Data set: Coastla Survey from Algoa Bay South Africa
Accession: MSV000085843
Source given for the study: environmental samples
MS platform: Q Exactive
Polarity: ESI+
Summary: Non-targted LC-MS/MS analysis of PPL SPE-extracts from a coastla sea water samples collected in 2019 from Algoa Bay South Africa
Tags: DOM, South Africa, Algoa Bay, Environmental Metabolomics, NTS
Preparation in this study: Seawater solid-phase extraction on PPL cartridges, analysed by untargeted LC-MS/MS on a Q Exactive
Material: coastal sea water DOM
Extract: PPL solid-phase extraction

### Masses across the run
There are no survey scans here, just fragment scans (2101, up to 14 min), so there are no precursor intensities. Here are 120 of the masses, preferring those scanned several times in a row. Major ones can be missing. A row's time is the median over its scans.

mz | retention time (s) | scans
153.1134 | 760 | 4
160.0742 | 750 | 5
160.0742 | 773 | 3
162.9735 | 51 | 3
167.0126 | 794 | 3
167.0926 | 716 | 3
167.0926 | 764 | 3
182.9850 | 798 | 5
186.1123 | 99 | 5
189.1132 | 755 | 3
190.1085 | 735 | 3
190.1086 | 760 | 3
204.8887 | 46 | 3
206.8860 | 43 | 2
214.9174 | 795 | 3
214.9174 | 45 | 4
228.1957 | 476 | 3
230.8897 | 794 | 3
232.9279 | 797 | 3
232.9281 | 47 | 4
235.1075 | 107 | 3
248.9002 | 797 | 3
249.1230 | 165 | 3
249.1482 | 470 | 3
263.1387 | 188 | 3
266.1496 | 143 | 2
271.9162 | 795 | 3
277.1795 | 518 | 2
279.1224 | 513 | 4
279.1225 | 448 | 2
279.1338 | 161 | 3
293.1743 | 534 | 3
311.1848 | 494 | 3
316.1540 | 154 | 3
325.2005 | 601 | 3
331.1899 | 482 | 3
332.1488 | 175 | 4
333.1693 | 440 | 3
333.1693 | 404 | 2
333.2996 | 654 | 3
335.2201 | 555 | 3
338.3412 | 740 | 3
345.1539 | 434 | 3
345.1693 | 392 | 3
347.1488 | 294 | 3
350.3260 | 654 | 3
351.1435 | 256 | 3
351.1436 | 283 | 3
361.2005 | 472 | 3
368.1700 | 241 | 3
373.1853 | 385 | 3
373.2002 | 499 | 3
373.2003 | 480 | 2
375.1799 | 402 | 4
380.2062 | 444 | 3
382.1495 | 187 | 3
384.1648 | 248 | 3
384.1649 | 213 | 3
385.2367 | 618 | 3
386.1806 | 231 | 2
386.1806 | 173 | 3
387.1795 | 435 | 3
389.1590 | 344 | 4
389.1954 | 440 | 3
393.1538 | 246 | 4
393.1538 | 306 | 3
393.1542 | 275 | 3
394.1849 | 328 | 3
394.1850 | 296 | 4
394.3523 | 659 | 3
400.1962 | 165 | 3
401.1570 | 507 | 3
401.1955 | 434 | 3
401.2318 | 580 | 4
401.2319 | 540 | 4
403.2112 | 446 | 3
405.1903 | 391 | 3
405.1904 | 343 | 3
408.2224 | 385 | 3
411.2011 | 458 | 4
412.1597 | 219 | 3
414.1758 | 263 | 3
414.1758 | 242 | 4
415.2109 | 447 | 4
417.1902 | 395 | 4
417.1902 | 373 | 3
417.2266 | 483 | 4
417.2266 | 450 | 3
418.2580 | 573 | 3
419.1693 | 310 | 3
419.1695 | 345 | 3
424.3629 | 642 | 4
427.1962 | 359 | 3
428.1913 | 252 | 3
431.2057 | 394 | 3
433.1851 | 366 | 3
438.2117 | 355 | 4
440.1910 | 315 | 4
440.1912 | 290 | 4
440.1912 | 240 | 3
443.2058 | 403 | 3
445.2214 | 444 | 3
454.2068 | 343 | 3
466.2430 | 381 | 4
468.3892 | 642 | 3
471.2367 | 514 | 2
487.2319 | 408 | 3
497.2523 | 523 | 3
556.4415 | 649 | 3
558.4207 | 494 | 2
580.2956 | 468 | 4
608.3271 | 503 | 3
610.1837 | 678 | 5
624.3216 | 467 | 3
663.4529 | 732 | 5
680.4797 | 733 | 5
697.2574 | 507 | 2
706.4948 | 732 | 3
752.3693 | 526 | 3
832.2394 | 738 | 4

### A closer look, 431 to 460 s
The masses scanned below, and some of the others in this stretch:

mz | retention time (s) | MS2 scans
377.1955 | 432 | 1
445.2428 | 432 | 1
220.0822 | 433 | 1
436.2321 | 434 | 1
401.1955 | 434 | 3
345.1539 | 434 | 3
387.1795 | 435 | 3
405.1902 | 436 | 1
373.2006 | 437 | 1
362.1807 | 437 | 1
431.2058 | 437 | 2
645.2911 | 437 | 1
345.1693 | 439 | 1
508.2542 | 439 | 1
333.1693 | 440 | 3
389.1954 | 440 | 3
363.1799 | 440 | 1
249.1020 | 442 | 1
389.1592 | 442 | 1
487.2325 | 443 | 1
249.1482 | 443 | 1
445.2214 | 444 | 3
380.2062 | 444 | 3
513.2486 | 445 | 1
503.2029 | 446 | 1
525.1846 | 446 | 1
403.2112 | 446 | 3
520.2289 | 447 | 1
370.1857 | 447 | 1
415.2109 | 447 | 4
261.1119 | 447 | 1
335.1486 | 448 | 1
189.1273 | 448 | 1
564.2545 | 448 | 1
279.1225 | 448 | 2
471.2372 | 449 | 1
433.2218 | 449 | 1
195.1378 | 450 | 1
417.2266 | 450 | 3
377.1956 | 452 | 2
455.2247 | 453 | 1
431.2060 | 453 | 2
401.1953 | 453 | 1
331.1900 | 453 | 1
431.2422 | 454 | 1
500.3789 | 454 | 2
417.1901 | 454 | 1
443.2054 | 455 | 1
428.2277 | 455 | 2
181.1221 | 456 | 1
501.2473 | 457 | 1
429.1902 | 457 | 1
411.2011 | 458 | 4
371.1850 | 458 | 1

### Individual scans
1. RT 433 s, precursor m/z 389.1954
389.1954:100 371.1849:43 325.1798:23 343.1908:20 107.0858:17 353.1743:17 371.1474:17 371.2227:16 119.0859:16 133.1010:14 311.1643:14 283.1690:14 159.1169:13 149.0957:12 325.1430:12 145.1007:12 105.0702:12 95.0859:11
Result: Ion formula C22H29O6+; adduct and structure open.

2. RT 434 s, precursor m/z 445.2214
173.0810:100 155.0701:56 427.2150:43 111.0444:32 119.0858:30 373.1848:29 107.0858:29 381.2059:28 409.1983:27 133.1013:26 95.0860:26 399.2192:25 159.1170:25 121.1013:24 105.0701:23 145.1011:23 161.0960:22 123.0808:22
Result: Precursor loses CH2O2 + H2O to 381.2059. By mass alone: 173.0810 C8H13O4+, 155.0701 C8H11O3+, 119.0858 C9H11+, 111.0444 C6H7O2+, 107.0858 C8H11+.

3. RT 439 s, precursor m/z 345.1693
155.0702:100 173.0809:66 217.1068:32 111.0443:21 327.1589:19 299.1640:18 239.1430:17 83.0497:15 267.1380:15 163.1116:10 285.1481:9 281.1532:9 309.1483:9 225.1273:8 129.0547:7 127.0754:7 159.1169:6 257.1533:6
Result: Ion formula C20H25O5+; adduct and structure open.

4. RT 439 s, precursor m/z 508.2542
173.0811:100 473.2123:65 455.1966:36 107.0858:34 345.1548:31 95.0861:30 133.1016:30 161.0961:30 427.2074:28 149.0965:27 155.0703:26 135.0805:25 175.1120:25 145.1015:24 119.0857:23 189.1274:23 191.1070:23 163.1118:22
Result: Likely formula C26H34O9 ([M+NH4]+, ion C26H38NO9+).

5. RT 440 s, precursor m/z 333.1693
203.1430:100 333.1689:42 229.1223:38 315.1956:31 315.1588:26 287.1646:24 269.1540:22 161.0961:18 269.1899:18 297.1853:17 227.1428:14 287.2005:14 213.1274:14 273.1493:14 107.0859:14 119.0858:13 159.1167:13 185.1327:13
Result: Ion formula C19H25O5+; adduct and structure open.

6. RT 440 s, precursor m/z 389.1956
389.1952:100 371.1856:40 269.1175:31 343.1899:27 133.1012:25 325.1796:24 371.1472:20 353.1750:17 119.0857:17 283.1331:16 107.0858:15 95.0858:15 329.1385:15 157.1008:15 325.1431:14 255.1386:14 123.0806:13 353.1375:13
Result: Precursor loses H2O to 371.1856, 2 H2O to 353.1750, CH2O2 to 343.1899, CH2O2 + H2O to 325.1796. Likely formula C22H28O6 ([M+H]+, ion C22H29O6+).
Chance of each structure for C22H28O6 [M+H]+: Quassin, COC1=CC(C)C2CC3OC(=O)CC4C(C)=C(OC)C(=O)C(C2(C)C1=O)C34C (0.27) | COC1=CC(C)C2CC3OC(=O)C=C4C(C)C5OCOC5C(C43C)C2(C)C1=O (0.09) | CC(C)C1(C)CC2OC23C2(C)CCC4=C(COC4=O)C2CC2OC23C1(O)C=O (0.05) | COC1=CC(C)C2CC3OC(=O)CC4C(C)=C(CO)C(=O)C(C2(C)C1=O)C34C (0.03) | something else (0.56)

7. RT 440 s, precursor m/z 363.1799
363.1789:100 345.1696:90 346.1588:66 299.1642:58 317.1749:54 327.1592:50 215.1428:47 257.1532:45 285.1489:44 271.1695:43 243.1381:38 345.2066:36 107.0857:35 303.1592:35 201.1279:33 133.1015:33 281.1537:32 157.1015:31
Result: Likely formula C20H26O6 ([M+H]+, ion C20H27O6+).
Chance of each structure for C20H26O6 [M+H]+: CC1CC2OC(=O)C3(C)C(=O)CCC(C)(C23)C12CCC1(COC(=O)C1)O2 (0.15) | something else (0.85)

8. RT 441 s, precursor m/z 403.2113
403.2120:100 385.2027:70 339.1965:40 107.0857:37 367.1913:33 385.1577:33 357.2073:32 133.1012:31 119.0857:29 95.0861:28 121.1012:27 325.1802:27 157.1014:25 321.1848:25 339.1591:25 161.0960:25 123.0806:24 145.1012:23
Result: Ion formula C23H31O6+; adduct and structure open.

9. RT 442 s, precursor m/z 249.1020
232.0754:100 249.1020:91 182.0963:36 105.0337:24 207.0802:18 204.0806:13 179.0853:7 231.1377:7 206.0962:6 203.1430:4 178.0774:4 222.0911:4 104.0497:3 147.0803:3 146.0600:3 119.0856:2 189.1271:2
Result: Precursor loses NH3 to 232.0754, CH3NO to 204.0806. Tentatively 2-cyano-3,3-diphenylprop-2-enamide, N#CC(C(N)=O)=C(c1ccccc1)c1ccccc1 (C16H12N2O, [M+H]+).
Chance of each structure for C16H12N2O [M+H]+: 2-cyano-3,3-diphenylprop-2-enamide, N#CC(C(N)=O)=C(c1ccccc1)c1ccccc1 (0.51) | 5-imino-3,4-diphenylpyrrol-2-one, N=C1NC(=O)C(c2ccccc2)=C1c1ccccc1 (0.03) | something else (0.46)

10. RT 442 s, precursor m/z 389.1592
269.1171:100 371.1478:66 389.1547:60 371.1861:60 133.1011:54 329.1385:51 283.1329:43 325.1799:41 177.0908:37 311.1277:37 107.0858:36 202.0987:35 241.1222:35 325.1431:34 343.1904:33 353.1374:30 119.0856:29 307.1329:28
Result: Ion formula C21H25O7+; adduct and structure open.

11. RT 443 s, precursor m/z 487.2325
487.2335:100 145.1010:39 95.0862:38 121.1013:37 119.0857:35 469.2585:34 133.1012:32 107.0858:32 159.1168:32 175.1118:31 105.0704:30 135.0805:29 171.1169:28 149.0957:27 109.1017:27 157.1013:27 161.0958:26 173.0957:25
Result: Ion formula probably C27H35O8+. This scan alone may not settle the call.

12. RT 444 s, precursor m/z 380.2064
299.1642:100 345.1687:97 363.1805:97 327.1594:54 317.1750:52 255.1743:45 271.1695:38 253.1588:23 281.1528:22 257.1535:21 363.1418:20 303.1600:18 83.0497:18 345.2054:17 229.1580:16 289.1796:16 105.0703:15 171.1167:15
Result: Likely formula C20H26O6 ([M+NH4]+, ion C20H30NO6+).

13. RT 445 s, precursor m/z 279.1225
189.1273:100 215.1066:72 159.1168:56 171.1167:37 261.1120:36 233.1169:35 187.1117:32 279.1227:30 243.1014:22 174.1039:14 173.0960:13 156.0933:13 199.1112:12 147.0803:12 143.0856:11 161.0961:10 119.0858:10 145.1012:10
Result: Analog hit: a known compound | CC1C(=O)OC2C1CCC1(C)C(=O)C(=O)C(O)C(C)C21 | [M+H]+ | delta -2.0157 | -H2. (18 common, 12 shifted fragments) Likely C15H18O5, observed as [M+H]+. Suggests two fewer hydrogens (one more ring or double bond). The scaffold is a hypothesis.

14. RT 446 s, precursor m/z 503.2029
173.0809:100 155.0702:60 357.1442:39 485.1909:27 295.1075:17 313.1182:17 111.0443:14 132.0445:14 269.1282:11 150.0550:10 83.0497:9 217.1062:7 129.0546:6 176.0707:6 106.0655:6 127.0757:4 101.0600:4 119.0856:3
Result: By mass alone: 173.0809 C8H13O4+, 155.0702 C8H11O3+, 129.0546 C6H9O3+, 111.0443 C6H7O2+, 83.0497 C5H7O+. Formula candidates: C26H35N2O4S2+ 0.50; C25H31N2O9+ 0.14.

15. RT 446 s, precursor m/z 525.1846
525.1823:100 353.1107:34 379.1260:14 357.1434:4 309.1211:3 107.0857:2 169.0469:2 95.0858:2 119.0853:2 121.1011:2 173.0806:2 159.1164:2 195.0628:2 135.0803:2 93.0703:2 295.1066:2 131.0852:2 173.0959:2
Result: By mass alone: 121.1011 C9H13+, 119.0853 C9H11+, 107.0857 C8H11+, 95.0858 C7H11+.

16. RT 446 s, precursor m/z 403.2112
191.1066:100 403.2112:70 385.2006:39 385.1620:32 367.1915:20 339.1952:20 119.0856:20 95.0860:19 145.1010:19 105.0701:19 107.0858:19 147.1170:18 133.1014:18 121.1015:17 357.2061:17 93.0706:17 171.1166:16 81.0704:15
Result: Ion formula C23H31O6+; adduct and structure open.

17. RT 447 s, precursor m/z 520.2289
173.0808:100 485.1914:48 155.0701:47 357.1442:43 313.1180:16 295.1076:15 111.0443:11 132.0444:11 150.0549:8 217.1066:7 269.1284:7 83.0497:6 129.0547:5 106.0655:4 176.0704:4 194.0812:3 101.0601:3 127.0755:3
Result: By mass alone: 155.0701 C8H11O3+, 150.0549 C8H8NO2+, 132.0444 C8H6NO+, 111.0443 C6H7O2+, 83.0497 C5H7O+. Formula candidates: C25H34N3O9+ 0.25.

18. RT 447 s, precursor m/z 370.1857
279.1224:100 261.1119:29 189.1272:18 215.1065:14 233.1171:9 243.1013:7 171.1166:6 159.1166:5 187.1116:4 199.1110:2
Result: Likely formula C18H24O7 ([M+NH4]+, ion C18H28NO7+).

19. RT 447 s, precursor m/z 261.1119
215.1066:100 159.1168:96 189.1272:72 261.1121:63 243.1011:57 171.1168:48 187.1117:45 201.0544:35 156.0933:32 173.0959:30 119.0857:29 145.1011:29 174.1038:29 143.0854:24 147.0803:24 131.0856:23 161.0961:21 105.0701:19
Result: Comes out with scan 13, and the two masses fit one molecule, C15H18O5, as [M+H]+ there and [M+H-H2O]+ here. That would make the ion C15H17O4+.

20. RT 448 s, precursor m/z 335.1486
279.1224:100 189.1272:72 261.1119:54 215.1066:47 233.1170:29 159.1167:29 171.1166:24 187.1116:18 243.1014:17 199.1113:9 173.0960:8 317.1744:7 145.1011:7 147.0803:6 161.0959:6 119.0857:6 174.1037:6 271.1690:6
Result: Likely formula C18H22O6 ([M+H]+, ion C18H23O6+).

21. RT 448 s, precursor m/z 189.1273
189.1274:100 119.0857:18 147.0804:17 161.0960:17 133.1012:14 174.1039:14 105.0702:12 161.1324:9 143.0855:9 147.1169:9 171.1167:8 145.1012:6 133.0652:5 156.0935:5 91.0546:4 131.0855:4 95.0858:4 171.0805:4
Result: Ion formula C13H17O+; adduct and structure open.

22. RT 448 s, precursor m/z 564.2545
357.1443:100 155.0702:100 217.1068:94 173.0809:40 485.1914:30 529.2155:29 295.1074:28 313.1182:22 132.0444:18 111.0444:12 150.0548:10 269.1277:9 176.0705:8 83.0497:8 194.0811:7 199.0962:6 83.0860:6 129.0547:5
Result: By mass alone: 173.0809 C8H13O4+, 155.0702 C8H11O3+, 150.0548 C8H8NO2+, 111.0444 C6H7O2+, 83.0497 C5H7O+. Formula candidates: C27H38N3O10+ 0.37.

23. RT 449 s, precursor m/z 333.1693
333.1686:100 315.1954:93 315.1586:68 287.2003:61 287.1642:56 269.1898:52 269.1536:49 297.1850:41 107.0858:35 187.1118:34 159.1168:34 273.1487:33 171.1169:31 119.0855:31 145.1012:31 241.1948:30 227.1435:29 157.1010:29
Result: Precursor loses H2O to 315.1586, CH2O2 to 287.1642, CH2O2 + H2O to 269.1536, C6H10O4 to 187.1118. Ion formula C19H25O5+; adduct and structure open.

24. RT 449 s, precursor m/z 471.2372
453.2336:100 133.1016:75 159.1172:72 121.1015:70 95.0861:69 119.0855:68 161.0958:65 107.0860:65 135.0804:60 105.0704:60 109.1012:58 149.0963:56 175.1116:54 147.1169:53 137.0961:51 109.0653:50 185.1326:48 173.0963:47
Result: Ion formula probably C27H35O7+.

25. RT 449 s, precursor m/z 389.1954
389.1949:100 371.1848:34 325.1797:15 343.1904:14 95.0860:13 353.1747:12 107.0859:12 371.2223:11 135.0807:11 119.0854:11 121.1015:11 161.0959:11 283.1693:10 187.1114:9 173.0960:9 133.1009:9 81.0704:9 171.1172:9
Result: Precursor loses H2O to 371.1848, 2 H2O to 353.1747, CH2O2 to 343.1904, CH2O2 + H2O to 325.1797. Likely formula C22H28O6 ([M+H]+, ion C22H29O6+).

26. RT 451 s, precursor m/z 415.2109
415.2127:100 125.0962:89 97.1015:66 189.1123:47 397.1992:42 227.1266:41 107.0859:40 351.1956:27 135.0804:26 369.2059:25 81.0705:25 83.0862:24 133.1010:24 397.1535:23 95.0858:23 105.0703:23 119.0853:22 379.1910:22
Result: Ion formula C24H31O6+; adduct and structure open.

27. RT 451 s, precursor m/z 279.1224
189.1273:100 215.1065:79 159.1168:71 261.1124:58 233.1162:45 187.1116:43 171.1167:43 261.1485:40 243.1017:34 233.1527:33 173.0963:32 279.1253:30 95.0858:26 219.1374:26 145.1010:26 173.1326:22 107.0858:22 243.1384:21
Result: Ion formula C15H19O5+; adduct and structure open.

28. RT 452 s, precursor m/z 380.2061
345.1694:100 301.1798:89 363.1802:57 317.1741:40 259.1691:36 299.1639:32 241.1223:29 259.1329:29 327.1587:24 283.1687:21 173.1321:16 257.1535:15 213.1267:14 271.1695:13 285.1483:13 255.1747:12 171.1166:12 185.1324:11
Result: Likely formula C20H26O6 ([M+NH4]+, ion C20H30NO6+).

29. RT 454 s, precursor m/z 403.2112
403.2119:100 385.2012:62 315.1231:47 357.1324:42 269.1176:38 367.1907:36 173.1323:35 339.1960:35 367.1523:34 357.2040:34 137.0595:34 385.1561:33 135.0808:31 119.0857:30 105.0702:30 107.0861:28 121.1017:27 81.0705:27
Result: Ion formula C23H31O6+; adduct and structure open.
Chance of each structure for C23H30O6 [M+H]+: CC12CCC3C(CCC4(O)CC(=O)CCC34C=O)C1(O)CCC2C1=CC(=O)OC1 (0.19) | something else (0.81)

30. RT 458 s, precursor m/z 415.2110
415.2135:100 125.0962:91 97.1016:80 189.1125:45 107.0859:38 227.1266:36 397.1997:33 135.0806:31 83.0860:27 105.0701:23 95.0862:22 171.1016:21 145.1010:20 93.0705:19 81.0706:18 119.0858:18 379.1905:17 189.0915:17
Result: Ion formula C24H31O6+; adduct and structure open.

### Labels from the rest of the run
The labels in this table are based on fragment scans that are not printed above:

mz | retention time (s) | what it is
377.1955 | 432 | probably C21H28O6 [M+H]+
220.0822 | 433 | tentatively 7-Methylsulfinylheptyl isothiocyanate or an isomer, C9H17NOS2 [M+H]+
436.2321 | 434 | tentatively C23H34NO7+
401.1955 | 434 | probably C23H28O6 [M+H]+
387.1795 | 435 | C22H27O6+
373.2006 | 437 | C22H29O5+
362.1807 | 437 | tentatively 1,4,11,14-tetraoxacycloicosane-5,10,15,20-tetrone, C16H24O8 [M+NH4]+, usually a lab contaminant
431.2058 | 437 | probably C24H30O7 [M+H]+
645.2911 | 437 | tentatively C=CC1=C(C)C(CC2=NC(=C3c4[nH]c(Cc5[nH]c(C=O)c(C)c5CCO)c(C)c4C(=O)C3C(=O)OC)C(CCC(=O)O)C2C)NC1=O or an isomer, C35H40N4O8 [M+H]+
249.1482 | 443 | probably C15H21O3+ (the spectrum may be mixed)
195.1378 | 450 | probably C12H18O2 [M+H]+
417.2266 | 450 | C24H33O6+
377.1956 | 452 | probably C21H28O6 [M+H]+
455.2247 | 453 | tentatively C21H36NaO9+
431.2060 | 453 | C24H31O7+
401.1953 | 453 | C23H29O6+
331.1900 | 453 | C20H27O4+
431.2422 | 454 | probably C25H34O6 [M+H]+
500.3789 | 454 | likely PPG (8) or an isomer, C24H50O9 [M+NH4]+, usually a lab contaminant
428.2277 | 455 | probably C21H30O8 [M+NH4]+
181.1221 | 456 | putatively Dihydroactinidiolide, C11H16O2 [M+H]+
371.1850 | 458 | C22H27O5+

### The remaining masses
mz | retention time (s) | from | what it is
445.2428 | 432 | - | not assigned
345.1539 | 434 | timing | probably [M+H]+ of the molecule that gives 362.1807 (C16H24O8), usually a lab contaminant
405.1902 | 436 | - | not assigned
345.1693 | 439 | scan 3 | C20H25O5+
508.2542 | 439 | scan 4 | probably C26H34O9 [M+NH4]+
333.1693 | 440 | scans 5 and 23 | C19H25O5+
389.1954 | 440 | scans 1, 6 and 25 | probably C22H28O6 [M+H]+
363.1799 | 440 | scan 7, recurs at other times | probably C20H26O6 [M+H]+ (perhaps background, or a peak's tail)
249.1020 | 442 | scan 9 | tentatively 2-cyano-3,3-diphenylprop-2-enamide, C16H12N2O [M+H]+
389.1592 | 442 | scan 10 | C21H25O7+
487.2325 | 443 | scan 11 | tentatively C27H35O8+
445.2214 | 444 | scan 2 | not assigned
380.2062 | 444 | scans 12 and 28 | probably C20H26O6 [M+NH4]+
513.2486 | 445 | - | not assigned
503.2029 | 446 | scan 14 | not assigned
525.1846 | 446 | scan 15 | not assigned
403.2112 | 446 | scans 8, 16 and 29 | C23H31O6+
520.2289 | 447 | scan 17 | not assigned
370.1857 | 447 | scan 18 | probably C18H24O7 [M+NH4]+
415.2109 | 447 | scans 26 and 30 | C24H31O6+
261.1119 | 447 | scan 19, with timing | probably [M+H-H2O]+ of the molecule that gives 279.1225 (C15H18O5)
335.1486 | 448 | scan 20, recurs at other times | probably C18H22O6 [M+H]+ (perhaps background, or a peak's tail)
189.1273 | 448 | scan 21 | C13H17O+
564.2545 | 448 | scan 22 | not assigned
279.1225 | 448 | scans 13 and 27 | probably C15H18O5 [M+H]+
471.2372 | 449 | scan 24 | tentatively C27H35O7+
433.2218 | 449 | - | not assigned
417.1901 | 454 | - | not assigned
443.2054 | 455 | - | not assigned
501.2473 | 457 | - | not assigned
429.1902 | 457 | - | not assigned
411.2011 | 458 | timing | probably [M+H]+ of the molecule that gives 428.2277 (C21H30O8)

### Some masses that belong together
- At 437 s, 2 masses probably come from one molecule, tentatively 1,4,11,14-tetraoxacycloicosane-5,10,15,20-tetrone (C16H24O8), usually a lab contaminant: 362.1807 [M+NH4]+ and 345.1539 [M+H]+.
- At 448 s, 2 masses probably come from one molecule, C15H18O5: 279.1225 [M+H]+ and 261.1119 [M+H-H2O]+.
- At 455 s, 2 masses probably come from one molecule, C21H30O8: 428.2277 [M+NH4]+ and 411.2011 [M+H]+.